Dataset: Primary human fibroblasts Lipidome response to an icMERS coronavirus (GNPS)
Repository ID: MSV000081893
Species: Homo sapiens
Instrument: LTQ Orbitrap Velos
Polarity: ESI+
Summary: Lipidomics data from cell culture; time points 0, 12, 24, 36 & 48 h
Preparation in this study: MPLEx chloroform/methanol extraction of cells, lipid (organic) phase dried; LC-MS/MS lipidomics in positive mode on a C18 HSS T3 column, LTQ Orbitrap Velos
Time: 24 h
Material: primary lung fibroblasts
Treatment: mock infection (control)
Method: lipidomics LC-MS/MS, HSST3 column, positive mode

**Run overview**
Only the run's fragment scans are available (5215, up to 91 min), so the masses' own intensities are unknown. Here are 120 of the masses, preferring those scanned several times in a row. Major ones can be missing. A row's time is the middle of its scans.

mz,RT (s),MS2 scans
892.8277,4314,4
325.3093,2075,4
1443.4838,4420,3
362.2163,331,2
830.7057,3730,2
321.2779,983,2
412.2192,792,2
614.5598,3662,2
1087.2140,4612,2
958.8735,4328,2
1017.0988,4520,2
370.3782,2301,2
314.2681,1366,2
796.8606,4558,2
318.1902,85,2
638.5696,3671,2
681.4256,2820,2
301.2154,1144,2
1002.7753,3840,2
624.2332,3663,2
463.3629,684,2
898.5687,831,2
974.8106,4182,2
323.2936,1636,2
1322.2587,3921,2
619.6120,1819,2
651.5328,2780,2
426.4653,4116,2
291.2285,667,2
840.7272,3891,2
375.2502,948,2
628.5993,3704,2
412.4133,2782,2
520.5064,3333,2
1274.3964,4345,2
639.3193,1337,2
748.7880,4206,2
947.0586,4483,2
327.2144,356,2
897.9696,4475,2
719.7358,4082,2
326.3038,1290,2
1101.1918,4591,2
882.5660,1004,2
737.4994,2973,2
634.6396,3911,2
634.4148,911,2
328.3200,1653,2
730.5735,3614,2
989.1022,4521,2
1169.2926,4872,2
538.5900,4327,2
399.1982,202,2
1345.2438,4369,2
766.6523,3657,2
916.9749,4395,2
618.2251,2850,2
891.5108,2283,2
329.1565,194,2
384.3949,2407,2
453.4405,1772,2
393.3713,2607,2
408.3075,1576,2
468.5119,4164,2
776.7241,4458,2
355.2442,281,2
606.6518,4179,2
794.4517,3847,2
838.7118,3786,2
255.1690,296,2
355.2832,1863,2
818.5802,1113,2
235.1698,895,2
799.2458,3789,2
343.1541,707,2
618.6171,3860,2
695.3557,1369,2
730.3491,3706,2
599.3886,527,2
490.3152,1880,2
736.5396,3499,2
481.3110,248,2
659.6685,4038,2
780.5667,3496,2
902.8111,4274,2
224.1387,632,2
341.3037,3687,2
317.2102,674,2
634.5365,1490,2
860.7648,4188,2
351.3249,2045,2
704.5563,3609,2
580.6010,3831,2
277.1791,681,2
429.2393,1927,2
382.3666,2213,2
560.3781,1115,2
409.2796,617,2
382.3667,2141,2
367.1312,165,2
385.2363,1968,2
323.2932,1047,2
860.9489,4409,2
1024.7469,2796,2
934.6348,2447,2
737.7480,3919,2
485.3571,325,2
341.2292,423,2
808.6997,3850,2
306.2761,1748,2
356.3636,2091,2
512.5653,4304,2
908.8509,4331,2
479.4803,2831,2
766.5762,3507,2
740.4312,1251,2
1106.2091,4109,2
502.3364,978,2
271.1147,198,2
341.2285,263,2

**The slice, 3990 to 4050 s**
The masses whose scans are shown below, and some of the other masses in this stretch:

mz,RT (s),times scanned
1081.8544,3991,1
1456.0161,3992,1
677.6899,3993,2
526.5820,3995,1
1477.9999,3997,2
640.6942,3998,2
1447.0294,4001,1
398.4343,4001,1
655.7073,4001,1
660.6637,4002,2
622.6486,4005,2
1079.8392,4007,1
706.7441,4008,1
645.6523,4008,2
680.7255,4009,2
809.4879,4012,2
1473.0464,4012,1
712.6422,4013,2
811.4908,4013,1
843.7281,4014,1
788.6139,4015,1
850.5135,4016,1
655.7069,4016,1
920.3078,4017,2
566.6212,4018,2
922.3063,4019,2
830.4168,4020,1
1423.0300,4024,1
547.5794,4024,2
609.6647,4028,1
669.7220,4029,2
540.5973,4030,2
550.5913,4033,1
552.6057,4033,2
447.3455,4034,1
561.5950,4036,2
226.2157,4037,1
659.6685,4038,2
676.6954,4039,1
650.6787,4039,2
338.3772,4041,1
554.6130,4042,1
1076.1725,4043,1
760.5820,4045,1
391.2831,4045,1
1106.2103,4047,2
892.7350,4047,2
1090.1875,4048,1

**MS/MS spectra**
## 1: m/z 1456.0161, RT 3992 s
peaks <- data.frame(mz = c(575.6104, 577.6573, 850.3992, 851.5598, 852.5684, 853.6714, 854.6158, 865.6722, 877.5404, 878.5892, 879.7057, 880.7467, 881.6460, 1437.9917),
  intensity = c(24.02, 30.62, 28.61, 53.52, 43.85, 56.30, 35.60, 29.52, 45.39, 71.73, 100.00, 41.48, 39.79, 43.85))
Best ion formula, uncertain: C81H149O17P2+. This ion alone may not settle the call. Some main peaks are unassigned, so the spectrum may be mixed.

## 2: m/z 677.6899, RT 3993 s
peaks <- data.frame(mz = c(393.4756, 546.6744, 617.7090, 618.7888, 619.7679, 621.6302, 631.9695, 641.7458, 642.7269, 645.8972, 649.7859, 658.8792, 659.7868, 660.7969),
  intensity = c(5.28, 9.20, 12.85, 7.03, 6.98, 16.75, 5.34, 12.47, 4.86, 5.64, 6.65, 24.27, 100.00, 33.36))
Likely inorganic or metal-containing ion.

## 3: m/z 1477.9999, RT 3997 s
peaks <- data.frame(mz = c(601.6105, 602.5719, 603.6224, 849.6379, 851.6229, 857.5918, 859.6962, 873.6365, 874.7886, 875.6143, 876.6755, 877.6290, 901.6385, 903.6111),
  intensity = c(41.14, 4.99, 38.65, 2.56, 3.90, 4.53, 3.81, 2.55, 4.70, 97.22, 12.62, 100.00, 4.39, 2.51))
Best ion formula, uncertain: C81H148NaO17P2+. A better scan would help confirm this. Some main peaks are unassigned, so the spectrum may be mixed.

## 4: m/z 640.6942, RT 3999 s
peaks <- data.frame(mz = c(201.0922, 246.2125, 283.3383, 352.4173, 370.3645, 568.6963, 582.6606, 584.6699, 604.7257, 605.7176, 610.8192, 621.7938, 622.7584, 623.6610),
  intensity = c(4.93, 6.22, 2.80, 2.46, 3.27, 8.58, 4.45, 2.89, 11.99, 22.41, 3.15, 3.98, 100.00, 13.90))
Likely inorganic or metal-containing ion.

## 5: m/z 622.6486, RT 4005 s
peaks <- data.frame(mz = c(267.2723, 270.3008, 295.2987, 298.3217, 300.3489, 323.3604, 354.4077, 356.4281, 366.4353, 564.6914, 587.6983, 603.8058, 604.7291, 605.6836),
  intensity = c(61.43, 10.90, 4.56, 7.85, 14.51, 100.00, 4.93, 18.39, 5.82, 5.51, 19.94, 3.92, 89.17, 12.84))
Best ion formula, uncertain: C41H84NO2+. A better scan would help confirm this.

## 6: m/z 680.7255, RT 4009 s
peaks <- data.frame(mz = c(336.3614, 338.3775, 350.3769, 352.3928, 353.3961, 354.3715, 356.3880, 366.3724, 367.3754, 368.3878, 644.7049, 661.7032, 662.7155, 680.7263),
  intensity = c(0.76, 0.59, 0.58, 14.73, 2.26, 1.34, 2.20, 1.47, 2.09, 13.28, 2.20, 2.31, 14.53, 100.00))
Likely inorganic or metal-containing ion. A better scan would help confirm this.

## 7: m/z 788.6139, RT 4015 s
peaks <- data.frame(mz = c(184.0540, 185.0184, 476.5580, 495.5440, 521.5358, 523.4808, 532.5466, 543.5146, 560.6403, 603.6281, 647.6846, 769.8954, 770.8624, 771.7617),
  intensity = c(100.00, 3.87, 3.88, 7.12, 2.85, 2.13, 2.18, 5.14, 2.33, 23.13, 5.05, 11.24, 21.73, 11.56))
Best ion formula, uncertain: C44H87NO8P+.

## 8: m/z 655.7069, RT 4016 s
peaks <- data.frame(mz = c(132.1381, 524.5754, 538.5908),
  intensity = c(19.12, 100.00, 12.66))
Likely inorganic or metal-containing ion.

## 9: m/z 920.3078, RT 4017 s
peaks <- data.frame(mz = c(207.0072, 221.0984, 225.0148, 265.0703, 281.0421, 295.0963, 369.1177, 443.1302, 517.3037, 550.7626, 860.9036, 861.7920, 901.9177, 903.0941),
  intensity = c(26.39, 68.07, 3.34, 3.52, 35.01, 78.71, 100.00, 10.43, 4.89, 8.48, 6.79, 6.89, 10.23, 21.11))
Likely siloxane background ion. A better scan would help confirm this.

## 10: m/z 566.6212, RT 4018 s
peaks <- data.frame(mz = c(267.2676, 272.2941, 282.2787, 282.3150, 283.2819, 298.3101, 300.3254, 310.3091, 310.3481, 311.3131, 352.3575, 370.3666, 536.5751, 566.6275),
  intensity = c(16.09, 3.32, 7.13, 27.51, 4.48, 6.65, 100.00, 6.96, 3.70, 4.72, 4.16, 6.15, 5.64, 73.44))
Ranked ion formulas (unconfirmed): C38H80NO+, score 0.64. Top candidate: [M+H]+ of C38H79NO. Assuming C38H80NO+: assigned product ions: 536.5751 C36H74NO+, 300.3254 C19H42NO+, 298.3101 C19H40NO+, 282.3150 C19H40N+, 267.2676 C18H35O+.

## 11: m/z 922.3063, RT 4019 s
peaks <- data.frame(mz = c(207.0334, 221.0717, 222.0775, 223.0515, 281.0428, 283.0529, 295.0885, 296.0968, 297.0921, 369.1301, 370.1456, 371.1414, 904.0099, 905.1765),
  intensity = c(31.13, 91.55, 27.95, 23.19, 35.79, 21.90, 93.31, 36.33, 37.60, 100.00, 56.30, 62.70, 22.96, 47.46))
Likely siloxane background ion. A better scan would help confirm this.

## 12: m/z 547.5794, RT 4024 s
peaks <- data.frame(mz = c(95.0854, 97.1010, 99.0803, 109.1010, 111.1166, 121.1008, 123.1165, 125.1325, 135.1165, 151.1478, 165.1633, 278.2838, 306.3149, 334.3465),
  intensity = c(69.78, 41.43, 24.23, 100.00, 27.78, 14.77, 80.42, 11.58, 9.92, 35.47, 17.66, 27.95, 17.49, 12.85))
Best ion formula, uncertain: C38H75O+.
Fragment ions: 95.0854: C7H11+; 97.1010: C7H13+; 99.0803: C6H11O+; 109.1010: C8H13+; 111.1166: C8H15+; 121.1008: C9H13+; 123.1165: C9H15+; 125.1325: C9H17+; 135.1165: C10H15+; 151.1478: C11H19+; 165.1633: C12H21+

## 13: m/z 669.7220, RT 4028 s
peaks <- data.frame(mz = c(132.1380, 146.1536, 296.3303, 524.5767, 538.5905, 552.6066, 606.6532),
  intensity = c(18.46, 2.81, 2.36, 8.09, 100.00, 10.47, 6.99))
Likely inorganic or metal-containing ion. A better scan would help confirm this.

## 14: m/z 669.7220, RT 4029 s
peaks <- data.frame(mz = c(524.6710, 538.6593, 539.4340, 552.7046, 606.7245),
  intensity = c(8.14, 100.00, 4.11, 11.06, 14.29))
Likely inorganic or metal-containing ion. A better scan would help confirm this.

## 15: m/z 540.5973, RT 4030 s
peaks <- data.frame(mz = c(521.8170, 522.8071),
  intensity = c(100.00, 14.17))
Best ion formula, uncertain: C36H76NO+. The selected precursor is its M+2 isotope peak.

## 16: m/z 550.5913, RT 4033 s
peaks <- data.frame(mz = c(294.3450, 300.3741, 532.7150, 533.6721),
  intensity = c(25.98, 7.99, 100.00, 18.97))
Best ion formula, uncertain: C37H76NO+. A better scan would help confirm this.

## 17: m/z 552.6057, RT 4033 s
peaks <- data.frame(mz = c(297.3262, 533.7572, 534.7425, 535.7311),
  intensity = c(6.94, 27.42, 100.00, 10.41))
Likely inorganic or metal-containing ion.

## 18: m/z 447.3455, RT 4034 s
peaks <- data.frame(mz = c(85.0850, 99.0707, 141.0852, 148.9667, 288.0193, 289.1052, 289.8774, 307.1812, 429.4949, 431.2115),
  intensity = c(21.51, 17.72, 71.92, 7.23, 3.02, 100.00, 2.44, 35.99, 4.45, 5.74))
Best ion formula, uncertain: C28H47O4+. A better scan would help confirm this. Some main peaks are unassigned, so the spectrum may be mixed.

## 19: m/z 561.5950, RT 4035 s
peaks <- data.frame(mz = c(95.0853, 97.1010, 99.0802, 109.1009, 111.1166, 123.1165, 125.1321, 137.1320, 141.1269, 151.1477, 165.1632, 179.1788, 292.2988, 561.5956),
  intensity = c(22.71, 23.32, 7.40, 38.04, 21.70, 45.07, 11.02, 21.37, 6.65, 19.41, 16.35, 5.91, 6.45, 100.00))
Best ion formula, uncertain: C39H77O+.
Possible structures for C39H76O [M+H]+ (probability): nonatriacont-30-en-2-one, CCCCCCCCC=CCCCCCCCCCCCCCCCCCCCCCCCCCCCC(C)=O (35%); not listed (65%)
Fragment ions: 95.0853: C7H11+; 97.1010: C7H13+; 99.0802: C6H11O+; 109.1009: C8H13+; 111.1166: C8H15+; 123.1165: C9H15+; 125.1321: C9H17+; 137.1320: C10H17+; 141.1269: C9H17O+; 151.1477: C11H19+; 165.1632: C12H21+; 179.1788: C13H23+; 561.5956: C39H77O+ (precursor)

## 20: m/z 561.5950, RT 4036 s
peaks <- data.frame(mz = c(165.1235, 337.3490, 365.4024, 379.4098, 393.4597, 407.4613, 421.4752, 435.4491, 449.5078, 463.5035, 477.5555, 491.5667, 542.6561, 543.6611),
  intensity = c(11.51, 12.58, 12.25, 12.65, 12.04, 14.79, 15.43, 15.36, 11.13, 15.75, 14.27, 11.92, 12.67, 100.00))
Best ion formula, uncertain: C39H77O+. This ion alone may not settle the call.

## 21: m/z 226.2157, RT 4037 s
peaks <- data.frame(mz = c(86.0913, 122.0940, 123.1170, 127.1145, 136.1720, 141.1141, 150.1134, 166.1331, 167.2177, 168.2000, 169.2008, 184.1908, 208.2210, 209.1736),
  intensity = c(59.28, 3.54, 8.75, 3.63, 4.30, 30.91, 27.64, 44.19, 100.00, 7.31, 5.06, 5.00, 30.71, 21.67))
Best ion formula, uncertain: C14H28NO+. A better scan would help confirm this. Some main peaks are unassigned, so the spectrum may be mixed.

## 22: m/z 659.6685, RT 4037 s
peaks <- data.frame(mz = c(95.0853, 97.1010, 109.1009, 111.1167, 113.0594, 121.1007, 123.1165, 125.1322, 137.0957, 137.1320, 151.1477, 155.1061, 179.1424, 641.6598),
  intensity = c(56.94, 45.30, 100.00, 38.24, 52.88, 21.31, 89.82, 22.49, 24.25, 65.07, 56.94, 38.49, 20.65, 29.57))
Precursor ion composition C45H87O2+; no structure assigned.
Fragment ions: 95.0853: C7H11+; 97.1010: C7H13+; 109.1009: C8H13+; 111.1167: C8H15+; 113.0594: C6H9O2+; 121.1007: C9H13+; 123.1165: C9H15+; 125.1322: C9H17+; 137.0957: C9H13O+; 137.1320: C10H17+; 151.1477: C11H19+; 155.1061: C9H15O2+; 179.1424: C12H19O+; 641.6598: C45H85O+ (H2O lost)

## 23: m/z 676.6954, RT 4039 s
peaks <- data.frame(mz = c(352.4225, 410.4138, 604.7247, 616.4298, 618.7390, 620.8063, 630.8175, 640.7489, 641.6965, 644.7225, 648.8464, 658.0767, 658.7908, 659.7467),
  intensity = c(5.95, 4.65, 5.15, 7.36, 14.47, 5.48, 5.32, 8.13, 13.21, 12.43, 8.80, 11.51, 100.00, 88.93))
Likely inorganic or metal-containing ion.

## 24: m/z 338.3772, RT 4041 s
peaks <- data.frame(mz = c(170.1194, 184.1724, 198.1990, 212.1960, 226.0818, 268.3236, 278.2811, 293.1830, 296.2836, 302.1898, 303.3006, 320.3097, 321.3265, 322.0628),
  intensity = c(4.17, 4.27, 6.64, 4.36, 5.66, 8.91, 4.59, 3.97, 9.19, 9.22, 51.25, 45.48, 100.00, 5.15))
Best ion formula, uncertain: C23H48N+. A better scan would help confirm this.

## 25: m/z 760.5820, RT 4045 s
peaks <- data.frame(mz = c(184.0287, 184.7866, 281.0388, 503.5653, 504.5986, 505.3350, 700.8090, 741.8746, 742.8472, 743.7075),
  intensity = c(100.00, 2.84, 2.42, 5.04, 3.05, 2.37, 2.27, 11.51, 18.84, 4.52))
Composition C42H83NO8P+; not identified further. A better scan would help confirm this.
Fragment ions: 184.0287: C8H9O3P+•

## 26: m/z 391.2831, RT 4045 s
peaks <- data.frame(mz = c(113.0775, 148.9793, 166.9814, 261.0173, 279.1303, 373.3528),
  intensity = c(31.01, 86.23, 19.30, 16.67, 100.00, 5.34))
Best ion formula, uncertain: C24H39O4+. A better scan would help confirm this. Some main peaks are unassigned, so the spectrum may be mixed.

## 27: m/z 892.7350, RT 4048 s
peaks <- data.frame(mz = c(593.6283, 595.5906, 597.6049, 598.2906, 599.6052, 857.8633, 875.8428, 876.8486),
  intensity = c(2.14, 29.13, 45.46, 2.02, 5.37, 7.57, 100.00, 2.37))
Composition C57H98NO6+; not identified further. A better scan would help confirm this. Some main peaks are unassigned, so the spectrum may be mixed.

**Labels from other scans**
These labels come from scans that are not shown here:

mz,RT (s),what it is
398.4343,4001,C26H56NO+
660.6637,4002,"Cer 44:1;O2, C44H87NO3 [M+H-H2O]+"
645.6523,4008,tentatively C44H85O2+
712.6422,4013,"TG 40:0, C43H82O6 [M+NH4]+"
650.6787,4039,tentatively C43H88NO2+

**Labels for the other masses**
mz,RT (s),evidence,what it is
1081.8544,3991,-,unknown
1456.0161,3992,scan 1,tentatively C81H149O17P2+ (the spectrum may be mixed)
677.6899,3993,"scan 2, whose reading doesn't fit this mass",unknown
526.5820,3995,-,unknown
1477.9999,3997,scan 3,tentatively C81H148NaO17P2+ (the spectrum may be mixed)
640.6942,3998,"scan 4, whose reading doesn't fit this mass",unknown
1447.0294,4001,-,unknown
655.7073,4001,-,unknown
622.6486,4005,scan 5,tentatively C41H84NO2+
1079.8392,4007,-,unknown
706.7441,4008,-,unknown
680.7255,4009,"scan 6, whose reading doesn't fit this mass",unknown
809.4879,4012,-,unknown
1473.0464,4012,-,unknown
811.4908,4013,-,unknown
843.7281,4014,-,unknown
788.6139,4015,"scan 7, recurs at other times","tentatively C44H87NO8P+ (perhaps background, or a peak's tail)"
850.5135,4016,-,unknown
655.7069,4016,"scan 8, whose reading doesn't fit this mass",unknown
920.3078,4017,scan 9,probably a siloxane background ion
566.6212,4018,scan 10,unknown
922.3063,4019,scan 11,probably a siloxane background ion
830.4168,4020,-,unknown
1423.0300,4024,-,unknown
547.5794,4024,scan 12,tentatively C38H75O+
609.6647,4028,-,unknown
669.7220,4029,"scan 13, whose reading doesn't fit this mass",unknown
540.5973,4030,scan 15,perhaps an isotope peak of C36H76NO+
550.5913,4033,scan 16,tentatively C37H76NO+
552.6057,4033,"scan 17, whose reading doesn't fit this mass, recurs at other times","unknown (perhaps background, or a peak's tail)"
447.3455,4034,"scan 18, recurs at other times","tentatively C28H47O4+ (the spectrum may be mixed) (perhaps background, or a peak's tail)"
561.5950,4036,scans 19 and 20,tentatively C39H77O+
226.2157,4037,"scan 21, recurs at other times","tentatively C14H28NO+ (the spectrum may be mixed) (perhaps background, or a peak's tail)"
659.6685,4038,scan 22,C45H87O2+
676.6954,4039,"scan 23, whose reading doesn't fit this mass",unknown
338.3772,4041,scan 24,tentatively C23H48N+
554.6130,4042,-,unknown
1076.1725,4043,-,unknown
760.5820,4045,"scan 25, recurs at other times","probably C42H83NO8P+ (perhaps background, or a peak's tail)"
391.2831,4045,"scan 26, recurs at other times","tentatively C24H39O4+ (the spectrum may be mixed) (perhaps background, or a peak's tail)"
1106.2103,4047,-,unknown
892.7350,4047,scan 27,probably C57H98NO6+ (the spectrum may be mixed)
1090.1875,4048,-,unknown